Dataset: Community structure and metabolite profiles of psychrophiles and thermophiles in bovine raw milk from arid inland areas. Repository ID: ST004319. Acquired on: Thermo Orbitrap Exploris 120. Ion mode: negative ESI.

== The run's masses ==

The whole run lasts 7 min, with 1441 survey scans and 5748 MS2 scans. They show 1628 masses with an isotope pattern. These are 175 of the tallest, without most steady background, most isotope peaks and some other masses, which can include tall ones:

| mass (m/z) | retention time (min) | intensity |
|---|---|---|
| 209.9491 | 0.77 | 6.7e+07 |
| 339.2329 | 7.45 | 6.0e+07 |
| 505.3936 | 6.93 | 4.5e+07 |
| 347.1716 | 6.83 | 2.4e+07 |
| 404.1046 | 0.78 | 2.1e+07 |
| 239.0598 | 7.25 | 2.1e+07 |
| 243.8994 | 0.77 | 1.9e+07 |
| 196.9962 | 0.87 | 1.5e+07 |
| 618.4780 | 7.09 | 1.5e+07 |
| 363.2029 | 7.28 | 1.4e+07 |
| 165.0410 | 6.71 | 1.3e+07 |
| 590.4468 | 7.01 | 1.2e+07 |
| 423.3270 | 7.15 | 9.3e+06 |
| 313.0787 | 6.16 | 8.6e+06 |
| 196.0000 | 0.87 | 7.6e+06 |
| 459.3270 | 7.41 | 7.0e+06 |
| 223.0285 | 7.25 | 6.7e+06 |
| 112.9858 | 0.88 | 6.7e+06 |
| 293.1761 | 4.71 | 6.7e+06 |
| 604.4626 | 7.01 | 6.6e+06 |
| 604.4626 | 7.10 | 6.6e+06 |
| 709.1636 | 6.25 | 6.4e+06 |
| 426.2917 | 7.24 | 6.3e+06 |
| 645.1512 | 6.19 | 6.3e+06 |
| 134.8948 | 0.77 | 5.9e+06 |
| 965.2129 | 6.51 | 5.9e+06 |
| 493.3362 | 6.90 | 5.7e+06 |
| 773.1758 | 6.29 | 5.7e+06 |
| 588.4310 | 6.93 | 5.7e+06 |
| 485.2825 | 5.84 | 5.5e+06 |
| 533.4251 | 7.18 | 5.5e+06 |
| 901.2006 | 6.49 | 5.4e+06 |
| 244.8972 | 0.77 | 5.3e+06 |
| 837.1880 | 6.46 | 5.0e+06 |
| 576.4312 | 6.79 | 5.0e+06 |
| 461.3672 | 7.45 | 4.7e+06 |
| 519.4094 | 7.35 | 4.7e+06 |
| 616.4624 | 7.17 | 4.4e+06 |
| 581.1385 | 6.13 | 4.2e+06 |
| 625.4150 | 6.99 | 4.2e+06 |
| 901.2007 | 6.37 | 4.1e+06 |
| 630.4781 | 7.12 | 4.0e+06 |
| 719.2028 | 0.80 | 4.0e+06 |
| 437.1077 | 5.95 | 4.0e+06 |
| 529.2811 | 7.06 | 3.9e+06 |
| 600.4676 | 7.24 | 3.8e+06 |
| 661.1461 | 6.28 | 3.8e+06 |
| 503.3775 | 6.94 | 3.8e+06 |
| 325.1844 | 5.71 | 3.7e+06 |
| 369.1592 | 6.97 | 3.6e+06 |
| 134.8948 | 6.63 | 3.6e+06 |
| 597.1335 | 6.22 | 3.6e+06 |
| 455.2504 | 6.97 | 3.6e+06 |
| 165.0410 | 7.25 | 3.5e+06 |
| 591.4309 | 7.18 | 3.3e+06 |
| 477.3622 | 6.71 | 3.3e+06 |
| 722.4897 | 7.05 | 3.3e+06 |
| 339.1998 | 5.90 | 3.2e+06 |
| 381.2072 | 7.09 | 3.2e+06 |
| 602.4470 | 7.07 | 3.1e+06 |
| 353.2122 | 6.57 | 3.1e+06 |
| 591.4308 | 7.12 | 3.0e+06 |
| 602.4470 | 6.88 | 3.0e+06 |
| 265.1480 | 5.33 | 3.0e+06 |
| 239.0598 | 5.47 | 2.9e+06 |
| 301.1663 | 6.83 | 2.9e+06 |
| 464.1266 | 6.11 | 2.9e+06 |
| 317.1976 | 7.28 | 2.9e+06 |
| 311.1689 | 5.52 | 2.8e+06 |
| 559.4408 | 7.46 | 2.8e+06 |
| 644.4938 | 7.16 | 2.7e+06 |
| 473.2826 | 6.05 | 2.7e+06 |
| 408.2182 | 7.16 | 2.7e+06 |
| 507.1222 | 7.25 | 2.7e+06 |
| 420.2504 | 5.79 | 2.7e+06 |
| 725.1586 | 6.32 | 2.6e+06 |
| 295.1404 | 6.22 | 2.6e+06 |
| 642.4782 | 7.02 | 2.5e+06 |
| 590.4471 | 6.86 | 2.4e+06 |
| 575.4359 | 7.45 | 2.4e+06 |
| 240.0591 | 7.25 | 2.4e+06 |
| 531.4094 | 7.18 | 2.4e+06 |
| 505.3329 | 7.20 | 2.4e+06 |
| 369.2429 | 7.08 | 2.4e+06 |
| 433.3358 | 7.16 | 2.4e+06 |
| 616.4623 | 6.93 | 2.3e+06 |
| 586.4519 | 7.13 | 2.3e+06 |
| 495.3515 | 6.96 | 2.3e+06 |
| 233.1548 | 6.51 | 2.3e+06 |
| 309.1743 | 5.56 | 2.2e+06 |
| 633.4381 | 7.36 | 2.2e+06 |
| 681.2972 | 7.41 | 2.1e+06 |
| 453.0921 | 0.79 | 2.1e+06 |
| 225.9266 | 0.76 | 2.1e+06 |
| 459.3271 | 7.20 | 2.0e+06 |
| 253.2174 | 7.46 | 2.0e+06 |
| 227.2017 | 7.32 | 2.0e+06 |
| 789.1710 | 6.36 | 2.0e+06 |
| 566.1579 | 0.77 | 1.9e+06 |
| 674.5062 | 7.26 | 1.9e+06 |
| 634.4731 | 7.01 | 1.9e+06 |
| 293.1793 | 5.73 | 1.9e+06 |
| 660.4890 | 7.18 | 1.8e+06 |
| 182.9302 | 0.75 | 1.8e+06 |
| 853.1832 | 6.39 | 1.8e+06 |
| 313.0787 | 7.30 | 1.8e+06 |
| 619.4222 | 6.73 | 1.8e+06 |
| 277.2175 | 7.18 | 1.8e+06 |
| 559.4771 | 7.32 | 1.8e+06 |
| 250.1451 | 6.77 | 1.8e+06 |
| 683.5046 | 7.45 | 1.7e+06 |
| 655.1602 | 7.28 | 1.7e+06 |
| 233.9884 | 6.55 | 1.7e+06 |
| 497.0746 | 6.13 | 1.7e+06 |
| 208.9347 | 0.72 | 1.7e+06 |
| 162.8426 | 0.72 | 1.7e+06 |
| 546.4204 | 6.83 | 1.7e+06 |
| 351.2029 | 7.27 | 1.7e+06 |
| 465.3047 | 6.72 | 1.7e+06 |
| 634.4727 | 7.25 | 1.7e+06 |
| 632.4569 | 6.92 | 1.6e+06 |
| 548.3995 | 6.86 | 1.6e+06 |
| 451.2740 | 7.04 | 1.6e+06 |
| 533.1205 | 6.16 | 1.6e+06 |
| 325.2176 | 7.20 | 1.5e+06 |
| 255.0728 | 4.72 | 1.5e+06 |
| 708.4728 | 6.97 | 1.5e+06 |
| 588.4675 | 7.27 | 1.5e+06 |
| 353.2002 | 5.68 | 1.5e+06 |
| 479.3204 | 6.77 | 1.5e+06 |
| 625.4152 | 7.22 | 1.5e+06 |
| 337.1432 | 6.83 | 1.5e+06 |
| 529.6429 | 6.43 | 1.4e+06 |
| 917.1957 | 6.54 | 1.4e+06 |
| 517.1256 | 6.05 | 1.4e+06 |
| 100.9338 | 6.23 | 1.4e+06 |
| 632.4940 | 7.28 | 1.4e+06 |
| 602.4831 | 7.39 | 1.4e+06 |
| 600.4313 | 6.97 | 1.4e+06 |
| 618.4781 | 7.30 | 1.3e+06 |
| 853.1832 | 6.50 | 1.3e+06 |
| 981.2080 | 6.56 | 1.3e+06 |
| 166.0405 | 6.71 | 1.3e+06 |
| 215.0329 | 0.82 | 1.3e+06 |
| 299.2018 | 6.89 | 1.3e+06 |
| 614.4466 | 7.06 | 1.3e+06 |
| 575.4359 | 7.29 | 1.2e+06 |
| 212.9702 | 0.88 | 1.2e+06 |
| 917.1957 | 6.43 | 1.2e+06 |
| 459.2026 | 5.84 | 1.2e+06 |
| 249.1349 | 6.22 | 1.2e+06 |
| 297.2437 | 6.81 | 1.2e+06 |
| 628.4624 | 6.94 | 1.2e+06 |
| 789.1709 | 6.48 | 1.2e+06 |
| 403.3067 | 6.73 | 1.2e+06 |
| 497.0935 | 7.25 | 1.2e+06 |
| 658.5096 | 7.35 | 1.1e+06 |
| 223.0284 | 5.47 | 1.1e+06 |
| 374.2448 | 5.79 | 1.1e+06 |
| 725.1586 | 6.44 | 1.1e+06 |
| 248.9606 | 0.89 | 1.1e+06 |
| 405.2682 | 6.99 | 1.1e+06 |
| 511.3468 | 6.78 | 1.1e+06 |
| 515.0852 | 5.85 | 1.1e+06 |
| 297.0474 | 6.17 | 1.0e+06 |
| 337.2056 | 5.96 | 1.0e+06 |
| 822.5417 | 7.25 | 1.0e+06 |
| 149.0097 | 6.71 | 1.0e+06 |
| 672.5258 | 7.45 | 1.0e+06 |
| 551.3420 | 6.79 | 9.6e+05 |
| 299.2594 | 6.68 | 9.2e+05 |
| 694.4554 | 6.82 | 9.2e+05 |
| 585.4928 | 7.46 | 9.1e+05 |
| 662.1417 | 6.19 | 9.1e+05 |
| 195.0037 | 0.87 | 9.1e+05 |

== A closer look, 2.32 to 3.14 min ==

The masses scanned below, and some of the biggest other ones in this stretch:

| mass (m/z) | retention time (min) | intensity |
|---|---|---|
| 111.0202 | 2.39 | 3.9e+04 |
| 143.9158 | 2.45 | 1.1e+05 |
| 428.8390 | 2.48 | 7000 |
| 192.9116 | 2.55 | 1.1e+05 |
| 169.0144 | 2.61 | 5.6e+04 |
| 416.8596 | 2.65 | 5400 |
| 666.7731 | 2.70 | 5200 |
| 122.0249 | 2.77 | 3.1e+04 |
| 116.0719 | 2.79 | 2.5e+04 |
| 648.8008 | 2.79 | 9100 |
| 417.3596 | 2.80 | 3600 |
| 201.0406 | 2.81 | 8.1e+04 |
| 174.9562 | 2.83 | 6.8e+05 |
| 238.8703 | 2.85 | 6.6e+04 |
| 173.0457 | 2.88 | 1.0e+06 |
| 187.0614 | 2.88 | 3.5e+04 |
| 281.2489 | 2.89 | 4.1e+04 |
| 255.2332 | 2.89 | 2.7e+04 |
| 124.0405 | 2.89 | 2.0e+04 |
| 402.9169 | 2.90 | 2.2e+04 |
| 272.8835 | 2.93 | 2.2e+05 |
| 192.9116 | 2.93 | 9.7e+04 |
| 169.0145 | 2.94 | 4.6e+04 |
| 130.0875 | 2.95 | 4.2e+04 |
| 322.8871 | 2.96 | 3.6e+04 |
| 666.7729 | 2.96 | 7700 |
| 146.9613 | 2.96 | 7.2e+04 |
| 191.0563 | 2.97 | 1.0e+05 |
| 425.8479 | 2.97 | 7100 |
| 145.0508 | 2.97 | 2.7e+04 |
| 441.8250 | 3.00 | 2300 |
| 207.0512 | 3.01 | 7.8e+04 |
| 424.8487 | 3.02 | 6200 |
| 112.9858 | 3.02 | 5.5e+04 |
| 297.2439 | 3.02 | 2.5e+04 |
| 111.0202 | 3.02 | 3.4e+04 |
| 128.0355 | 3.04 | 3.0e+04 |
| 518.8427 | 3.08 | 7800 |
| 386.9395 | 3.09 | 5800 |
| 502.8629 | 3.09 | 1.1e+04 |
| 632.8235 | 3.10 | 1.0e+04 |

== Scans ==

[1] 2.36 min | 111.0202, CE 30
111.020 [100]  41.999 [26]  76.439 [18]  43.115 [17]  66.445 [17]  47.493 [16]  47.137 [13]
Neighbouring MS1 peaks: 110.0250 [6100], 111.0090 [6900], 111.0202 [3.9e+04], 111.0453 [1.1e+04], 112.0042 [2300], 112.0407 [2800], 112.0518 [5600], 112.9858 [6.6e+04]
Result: Composition C4H3N2O2-; not identified further. This scan alone may not settle the call.

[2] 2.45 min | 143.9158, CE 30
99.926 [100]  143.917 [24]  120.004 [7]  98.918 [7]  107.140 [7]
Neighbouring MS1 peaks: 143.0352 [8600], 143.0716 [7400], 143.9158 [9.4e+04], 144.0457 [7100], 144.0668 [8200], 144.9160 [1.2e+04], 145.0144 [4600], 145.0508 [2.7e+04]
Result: Likely inorganic or metal-containing ion. Estimated probability 0.65.

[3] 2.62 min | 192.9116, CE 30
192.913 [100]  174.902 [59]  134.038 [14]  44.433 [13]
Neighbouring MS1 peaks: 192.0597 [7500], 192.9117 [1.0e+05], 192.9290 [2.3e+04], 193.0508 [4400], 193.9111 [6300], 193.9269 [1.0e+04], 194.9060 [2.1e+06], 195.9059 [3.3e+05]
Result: Likely inorganic or metal-containing ion. This scan alone may not settle the call. Estimated probability 0.78.

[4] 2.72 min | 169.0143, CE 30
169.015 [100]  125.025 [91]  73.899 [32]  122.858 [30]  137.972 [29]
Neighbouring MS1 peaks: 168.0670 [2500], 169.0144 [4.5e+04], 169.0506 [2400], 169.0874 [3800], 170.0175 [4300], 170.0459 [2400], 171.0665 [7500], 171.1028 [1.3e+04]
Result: Composition C7H5O5-; not identified further.

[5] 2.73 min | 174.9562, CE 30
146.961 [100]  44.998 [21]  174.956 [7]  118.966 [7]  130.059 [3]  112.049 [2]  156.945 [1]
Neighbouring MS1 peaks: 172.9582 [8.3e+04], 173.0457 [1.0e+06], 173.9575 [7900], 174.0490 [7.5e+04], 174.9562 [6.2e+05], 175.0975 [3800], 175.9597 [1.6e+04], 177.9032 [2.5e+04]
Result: Likely inorganic or metal-containing ion. This scan alone may not settle the call. Estimated probability 0.78.

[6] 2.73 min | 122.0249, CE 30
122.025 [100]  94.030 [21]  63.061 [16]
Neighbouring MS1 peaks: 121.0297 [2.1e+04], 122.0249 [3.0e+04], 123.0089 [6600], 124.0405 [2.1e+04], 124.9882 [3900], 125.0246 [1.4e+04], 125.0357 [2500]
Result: Likely formula C6H5NO2 ([M-H]-, ion C6H4NO2-). This scan alone may not settle the call. Estimated probability 0.85.
Peak formulas, by exact mass: 94.030 C5H4NO-; 122.025 C6H4NO2- precursor
Chance of each structure for C6H5NO2 [M-H]-: 5-iminocyclohex-3-ene-1,2-dione, N=C1C=CC(=O)C(=O)C1 0.14; 2-oxo-1H-pyridine-3-carbaldehyde, O=Cc1ccc[nH]c1=O 0.04; 6-nitrosocyclohexa-2,4-dien-1-one, O=NC1C=CC=CC1=O 0.03; 1H-pyrrole-2,5-dicarbaldehyde, O=Cc1ccc(C=O)[nH]1 0.03; not listed 0.76

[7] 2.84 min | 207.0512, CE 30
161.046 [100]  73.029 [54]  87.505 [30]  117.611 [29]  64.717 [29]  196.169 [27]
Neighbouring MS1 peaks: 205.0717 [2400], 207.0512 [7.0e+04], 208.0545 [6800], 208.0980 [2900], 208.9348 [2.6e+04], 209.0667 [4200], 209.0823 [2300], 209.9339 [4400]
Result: Composition C7H11O7-; not identified further. Estimated probability 1.00.
Peak formulas, by exact mass: 73.029 C3H5O2-; 161.046 C6H9O5-

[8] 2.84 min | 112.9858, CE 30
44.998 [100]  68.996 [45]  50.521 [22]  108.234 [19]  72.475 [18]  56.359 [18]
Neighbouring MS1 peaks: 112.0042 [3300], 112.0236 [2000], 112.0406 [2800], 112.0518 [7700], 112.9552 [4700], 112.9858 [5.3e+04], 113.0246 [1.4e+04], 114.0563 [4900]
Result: Composition C2F3O2-; not identified further. Much of the strong signal is not assigned to this ion.

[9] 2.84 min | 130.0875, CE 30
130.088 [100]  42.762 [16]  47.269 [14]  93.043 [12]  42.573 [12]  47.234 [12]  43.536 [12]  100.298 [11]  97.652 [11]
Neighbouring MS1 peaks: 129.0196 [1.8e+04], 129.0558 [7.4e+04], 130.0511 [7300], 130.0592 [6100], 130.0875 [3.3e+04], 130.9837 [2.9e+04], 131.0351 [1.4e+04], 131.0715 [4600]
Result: Composition C6H12NO2-; not identified further. This scan alone may not settle the call. Much of the strong signal is not assigned to this ion.

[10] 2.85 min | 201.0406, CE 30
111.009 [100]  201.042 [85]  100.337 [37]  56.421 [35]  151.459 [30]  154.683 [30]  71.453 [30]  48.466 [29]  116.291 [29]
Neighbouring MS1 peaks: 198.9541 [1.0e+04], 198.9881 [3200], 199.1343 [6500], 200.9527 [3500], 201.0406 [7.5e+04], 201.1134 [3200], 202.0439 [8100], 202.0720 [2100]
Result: Composition C8H9O6-; not identified further. This scan alone may not settle the call. Much of the strong signal is not assigned to this ion.

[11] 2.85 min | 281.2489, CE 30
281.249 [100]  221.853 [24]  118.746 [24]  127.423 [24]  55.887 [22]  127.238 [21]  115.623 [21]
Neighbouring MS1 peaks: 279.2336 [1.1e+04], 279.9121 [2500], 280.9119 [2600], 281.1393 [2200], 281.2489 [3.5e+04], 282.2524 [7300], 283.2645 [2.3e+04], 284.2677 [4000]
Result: Composition C18H33O2-; not identified further. This scan alone may not settle the call. Much of the strong signal is not assigned to this ion.

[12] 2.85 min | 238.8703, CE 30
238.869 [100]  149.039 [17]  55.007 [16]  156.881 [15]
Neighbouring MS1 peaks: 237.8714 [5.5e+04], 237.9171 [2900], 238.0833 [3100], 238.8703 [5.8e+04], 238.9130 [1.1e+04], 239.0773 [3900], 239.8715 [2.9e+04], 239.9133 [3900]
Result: Likely inorganic or metal-containing ion. This scan alone may not settle the call. Estimated probability 0.78.

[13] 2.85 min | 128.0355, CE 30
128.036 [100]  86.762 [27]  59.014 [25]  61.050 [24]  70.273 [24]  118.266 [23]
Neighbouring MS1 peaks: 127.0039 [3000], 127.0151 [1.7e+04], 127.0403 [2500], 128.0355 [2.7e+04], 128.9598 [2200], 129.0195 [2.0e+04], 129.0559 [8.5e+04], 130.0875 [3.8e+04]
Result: Composition C5H6NO3-; not identified further. This scan alone may not settle the call.

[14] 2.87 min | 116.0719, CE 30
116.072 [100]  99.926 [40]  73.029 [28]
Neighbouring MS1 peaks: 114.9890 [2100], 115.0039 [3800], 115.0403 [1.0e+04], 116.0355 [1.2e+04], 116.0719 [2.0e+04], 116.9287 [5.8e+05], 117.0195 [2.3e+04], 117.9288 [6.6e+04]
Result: Likely formula C5H11NO2 ([M-H]-, ion C5H10NO2-).

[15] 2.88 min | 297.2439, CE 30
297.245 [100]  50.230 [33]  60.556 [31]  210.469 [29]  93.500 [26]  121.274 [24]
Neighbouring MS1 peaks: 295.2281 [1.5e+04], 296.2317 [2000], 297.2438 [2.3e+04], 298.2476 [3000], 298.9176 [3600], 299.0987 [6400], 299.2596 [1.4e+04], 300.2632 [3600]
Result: Tentative composition C18H33O3-. This scan alone may not settle the call. Much of the strong signal is not assigned to this ion.

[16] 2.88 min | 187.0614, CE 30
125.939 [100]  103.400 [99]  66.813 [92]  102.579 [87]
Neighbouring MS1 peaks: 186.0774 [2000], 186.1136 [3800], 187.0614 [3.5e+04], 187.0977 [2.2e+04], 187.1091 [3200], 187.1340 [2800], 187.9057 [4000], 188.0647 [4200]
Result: Tentative composition C8H11O5-. This scan alone may not settle the call. Much of the strong signal is not assigned to this ion.

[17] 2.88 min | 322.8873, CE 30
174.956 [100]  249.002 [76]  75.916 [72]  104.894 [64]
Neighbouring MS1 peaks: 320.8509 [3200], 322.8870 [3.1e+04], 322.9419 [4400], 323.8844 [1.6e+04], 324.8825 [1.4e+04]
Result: Likely inorganic or metal-containing ion. Estimated probability 0.65.

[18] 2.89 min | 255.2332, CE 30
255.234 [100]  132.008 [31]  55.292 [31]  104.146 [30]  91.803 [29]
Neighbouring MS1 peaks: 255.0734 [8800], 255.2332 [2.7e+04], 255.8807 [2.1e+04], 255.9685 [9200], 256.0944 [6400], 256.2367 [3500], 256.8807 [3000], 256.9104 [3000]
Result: Tentative composition C16H31O2-. This scan alone may not settle the call. Much of the strong signal is not assigned to this ion. The spectrum may be mixed.

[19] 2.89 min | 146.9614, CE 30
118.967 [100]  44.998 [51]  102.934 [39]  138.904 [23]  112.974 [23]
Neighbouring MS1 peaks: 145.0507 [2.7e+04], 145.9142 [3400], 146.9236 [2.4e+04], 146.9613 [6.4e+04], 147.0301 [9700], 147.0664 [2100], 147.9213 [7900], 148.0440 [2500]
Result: Likely inorganic or metal-containing ion. Estimated probability 0.65.

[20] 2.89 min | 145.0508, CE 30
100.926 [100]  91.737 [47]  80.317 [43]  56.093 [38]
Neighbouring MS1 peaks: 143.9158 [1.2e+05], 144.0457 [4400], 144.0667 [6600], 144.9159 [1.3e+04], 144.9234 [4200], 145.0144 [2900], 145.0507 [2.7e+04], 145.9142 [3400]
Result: Composition C6H9O4-; not identified further. This scan alone may not settle the call. Much of the strong signal is not assigned to this ion.

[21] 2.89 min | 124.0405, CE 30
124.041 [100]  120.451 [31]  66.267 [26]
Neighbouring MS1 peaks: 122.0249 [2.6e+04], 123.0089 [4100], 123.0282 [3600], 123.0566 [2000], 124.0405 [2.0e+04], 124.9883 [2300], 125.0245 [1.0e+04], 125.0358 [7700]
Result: Tentative composition C6H6NO2-. This scan alone may not settle the call.

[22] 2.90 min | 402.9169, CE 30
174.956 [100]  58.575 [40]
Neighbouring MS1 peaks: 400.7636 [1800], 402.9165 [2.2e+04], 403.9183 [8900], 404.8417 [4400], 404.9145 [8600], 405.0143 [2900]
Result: Likely inorganic or metal-containing ion. This scan alone may not settle the call. Estimated probability 0.78.

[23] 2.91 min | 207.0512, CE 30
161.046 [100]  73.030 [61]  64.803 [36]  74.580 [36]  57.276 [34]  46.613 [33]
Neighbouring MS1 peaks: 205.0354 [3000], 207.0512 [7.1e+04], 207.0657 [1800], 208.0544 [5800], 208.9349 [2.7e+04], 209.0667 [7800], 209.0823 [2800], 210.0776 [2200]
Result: Composition C7H11O7-; not identified further. Estimated probability 1.00.
Peak formulas, by exact mass: 73.030 C3H5O2-; 161.046 C6H9O5-

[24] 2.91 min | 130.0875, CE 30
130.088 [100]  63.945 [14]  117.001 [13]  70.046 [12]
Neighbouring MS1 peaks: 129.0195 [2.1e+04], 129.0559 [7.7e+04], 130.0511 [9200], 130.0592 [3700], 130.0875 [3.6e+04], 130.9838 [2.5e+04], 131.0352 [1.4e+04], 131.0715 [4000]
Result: Composition C6H12NO2-; not identified further.

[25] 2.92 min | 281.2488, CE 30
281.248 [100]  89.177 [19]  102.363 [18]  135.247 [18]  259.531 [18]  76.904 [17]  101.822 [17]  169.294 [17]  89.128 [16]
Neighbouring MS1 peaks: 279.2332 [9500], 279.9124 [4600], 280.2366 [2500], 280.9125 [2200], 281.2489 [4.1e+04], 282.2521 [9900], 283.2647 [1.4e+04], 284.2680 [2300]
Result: Composition C18H33O2-; not identified further. This scan alone may not settle the call. Much of the strong signal is not assigned to this ion.

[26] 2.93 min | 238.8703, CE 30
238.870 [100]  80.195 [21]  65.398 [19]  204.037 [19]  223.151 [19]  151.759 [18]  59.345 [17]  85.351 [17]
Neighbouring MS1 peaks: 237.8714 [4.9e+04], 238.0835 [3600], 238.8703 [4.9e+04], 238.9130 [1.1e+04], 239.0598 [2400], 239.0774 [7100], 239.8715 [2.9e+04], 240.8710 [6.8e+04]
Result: Likely inorganic or metal-containing ion. This scan alone may not settle the call. Estimated probability 0.78.

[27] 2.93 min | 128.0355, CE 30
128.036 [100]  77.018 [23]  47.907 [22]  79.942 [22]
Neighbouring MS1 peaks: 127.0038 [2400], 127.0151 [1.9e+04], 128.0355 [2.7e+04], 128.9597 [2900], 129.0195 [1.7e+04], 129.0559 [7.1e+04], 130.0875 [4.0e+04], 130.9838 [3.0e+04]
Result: Tentative composition C5H6NO3-.

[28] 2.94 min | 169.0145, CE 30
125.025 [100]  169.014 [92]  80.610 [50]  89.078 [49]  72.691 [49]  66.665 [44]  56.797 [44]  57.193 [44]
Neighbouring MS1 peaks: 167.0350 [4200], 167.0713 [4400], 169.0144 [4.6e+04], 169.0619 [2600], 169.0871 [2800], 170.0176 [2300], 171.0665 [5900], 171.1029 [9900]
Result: Composition C7H5O5-; not identified further. This scan alone may not settle the call. Much of the strong signal is not assigned to this ion.

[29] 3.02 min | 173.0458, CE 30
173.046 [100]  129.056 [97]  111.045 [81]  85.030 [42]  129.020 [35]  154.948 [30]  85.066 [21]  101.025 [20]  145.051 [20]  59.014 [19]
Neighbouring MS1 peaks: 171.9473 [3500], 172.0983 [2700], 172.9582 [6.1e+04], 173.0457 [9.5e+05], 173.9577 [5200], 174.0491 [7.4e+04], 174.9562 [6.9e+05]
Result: Composition C7H9O5-; not identified further. Estimated probability 1.00.
Peak formulas, by exact mass: 59.014 C2H3O2-; 85.030 C4H5O2-; 85.066 C5H9O-; 101.025 C4H5O3-; 111.045 C6H7O2-; 129.020 C5H5O4-; 129.056 C6H9O3-; 145.051 C6H9O4-; 173.046 C7H9O5- precursor

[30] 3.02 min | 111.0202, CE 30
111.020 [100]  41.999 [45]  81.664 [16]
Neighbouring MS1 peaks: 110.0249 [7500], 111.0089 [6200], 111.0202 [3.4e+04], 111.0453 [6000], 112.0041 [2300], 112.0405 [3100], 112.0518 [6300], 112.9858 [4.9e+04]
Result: Likely formula C4H4N2O2 ([M-H]-, ion C4H3N2O2-). This scan alone may not settle the call. Estimated probability 0.73.
Peak formulas, by exact mass: 41.999 CNO-; 111.020 C4H3N2O2- precursor
Chance of each structure for C4H4N2O2 [M-H]-: Uracil, O=c1cc[nH]c(=O)[nH]1 0.32; 4-methylidenepyrazolidine-3,5-dione, C=C1C(=O)NNC1=O 0.04; not listed 0.64

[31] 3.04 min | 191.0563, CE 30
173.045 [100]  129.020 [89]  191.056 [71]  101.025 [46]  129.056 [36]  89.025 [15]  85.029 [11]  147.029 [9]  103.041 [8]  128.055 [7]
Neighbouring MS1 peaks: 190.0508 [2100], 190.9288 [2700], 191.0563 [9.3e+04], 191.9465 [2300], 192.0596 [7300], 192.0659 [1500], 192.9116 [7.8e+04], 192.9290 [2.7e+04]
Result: Composition C7H11O6-; not identified further. Estimated probability 1.00.
Peak formulas, by exact mass: 85.029 C4H5O2-; 89.025 C3H5O3-; 101.025 C4H5O3-; 103.041 C4H7O3-; 129.020 C5H5O4-; 129.056 C6H9O3-; 147.029 C5H7O5-; 173.045 C7H9O5-; 191.056 C7H11O6- precursor

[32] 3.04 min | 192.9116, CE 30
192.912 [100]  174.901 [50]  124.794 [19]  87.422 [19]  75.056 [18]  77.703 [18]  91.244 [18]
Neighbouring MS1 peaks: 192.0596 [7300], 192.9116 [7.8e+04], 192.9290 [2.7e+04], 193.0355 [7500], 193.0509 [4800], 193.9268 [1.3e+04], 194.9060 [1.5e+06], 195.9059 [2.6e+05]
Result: Likely inorganic or metal-containing ion. This scan alone may not settle the call. Estimated probability 0.78.

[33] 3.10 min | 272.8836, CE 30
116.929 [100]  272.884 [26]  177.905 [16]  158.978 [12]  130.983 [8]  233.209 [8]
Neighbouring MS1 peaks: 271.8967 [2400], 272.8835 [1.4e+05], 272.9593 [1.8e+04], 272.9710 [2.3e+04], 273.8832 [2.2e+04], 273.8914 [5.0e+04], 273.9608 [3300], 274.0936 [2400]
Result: Likely inorganic or metal-containing ion. Estimated probability 0.80.

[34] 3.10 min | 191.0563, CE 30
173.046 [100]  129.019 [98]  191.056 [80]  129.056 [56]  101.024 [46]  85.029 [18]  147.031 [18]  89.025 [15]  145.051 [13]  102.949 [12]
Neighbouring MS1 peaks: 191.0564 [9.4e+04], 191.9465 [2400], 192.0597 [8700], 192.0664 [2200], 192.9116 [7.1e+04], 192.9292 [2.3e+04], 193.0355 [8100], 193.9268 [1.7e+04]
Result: Composition C7H11O6-; not identified further. Estimated probability 1.00.
Peak formulas, by exact mass: 85.029 C4H5O2-; 89.025 C3H5O3-; 101.024 C4H5O3-; 129.019 C5H5O4-; 129.056 C6H9O3-; 145.051 C6H9O4-; 147.031 C5H7O5-; 173.046 C7H9O5-; 191.056 C7H11O6- precursor

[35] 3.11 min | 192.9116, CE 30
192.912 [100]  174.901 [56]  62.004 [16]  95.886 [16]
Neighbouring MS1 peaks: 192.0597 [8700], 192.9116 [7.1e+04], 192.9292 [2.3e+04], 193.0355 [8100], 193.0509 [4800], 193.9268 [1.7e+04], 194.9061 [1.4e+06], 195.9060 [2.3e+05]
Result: Likely inorganic or metal-containing ion. This scan alone may not settle the call. Estimated probability 0.78.

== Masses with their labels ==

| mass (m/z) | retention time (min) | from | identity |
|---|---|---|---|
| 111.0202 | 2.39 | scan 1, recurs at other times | probably C4H3N2O2- (perhaps background, or a peak's tail) |
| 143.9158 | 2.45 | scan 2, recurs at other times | probably an inorganic or metal-containing ion (perhaps background, or a peak's tail) |
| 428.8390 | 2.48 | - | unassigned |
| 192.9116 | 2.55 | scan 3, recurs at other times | probably an inorganic or metal-containing ion (perhaps background, or a peak's tail) |
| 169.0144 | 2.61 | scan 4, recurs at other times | probably C7H5O5- (perhaps background, or a peak's tail) |
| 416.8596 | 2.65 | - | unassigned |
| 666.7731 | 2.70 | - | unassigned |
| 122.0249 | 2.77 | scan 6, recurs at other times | probably C6H5NO2 [M-H]- (perhaps background, or a peak's tail) |
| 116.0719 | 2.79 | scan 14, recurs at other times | probably C5H11NO2 [M-H]- (perhaps background, or a peak's tail) |
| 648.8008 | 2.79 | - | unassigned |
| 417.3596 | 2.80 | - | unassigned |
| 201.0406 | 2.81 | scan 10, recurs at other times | probably C8H9O6- (the spectrum may be mixed) (perhaps background, or a peak's tail) |
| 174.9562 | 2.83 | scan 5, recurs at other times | probably an inorganic or metal-containing ion (perhaps background, or a peak's tail) |
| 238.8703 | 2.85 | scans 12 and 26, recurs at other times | probably an inorganic or metal-containing ion (perhaps background, or a peak's tail) |
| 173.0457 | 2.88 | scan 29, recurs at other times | C7H9O5- (perhaps background, or a peak's tail) |
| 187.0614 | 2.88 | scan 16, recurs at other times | tentatively C8H11O5- (the spectrum may be mixed) (perhaps background, or a peak's tail) |
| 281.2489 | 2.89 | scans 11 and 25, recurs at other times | probably C18H33O2- (the spectrum may be mixed) (perhaps background, or a peak's tail) |
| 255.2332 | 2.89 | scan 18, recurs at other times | tentatively C16H31O2- (the spectrum may be mixed) (perhaps background, or a peak's tail) |
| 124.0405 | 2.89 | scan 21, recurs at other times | tentatively C6H6NO2- (perhaps background, or a peak's tail) |
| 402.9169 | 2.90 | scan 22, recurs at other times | probably an inorganic or metal-containing ion (perhaps background, or a peak's tail) |
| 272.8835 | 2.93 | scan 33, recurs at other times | probably an inorganic or metal-containing ion (perhaps background, or a peak's tail) |
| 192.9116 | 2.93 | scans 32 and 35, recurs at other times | probably an inorganic or metal-containing ion (perhaps background, or a peak's tail) |
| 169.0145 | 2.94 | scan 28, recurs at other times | probably C7H5O5- (the spectrum may be mixed) (perhaps background, or a peak's tail) |
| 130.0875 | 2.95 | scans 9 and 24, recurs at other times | probably C6H12NO2- (the spectrum may be mixed) (perhaps background, or a peak's tail) |
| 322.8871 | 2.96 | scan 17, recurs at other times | probably an inorganic or metal-containing ion (perhaps background, or a peak's tail) |
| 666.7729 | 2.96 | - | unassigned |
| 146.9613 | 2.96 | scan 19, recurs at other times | probably an inorganic or metal-containing ion (perhaps background, or a peak's tail) |
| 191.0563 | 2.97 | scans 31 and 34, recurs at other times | C7H11O6- (perhaps background, or a peak's tail) |
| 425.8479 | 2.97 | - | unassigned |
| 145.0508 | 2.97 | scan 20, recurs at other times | probably C6H9O4- (the spectrum may be mixed) (perhaps background, or a peak's tail) |
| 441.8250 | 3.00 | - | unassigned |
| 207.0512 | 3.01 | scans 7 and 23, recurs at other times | C7H11O7- (perhaps background, or a peak's tail) |
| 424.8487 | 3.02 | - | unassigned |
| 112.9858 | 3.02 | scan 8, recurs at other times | probably C2F3O2- (the spectrum may be mixed) (perhaps background, or a peak's tail) |
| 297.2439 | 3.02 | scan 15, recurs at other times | tentatively C18H33O3- (the spectrum may be mixed) (perhaps background, or a peak's tail) |
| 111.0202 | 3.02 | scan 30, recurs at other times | probably C4H4N2O2 [M-H]- (perhaps background, or a peak's tail) |
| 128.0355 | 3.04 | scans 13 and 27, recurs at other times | probably C5H6NO3- (perhaps background, or a peak's tail) |
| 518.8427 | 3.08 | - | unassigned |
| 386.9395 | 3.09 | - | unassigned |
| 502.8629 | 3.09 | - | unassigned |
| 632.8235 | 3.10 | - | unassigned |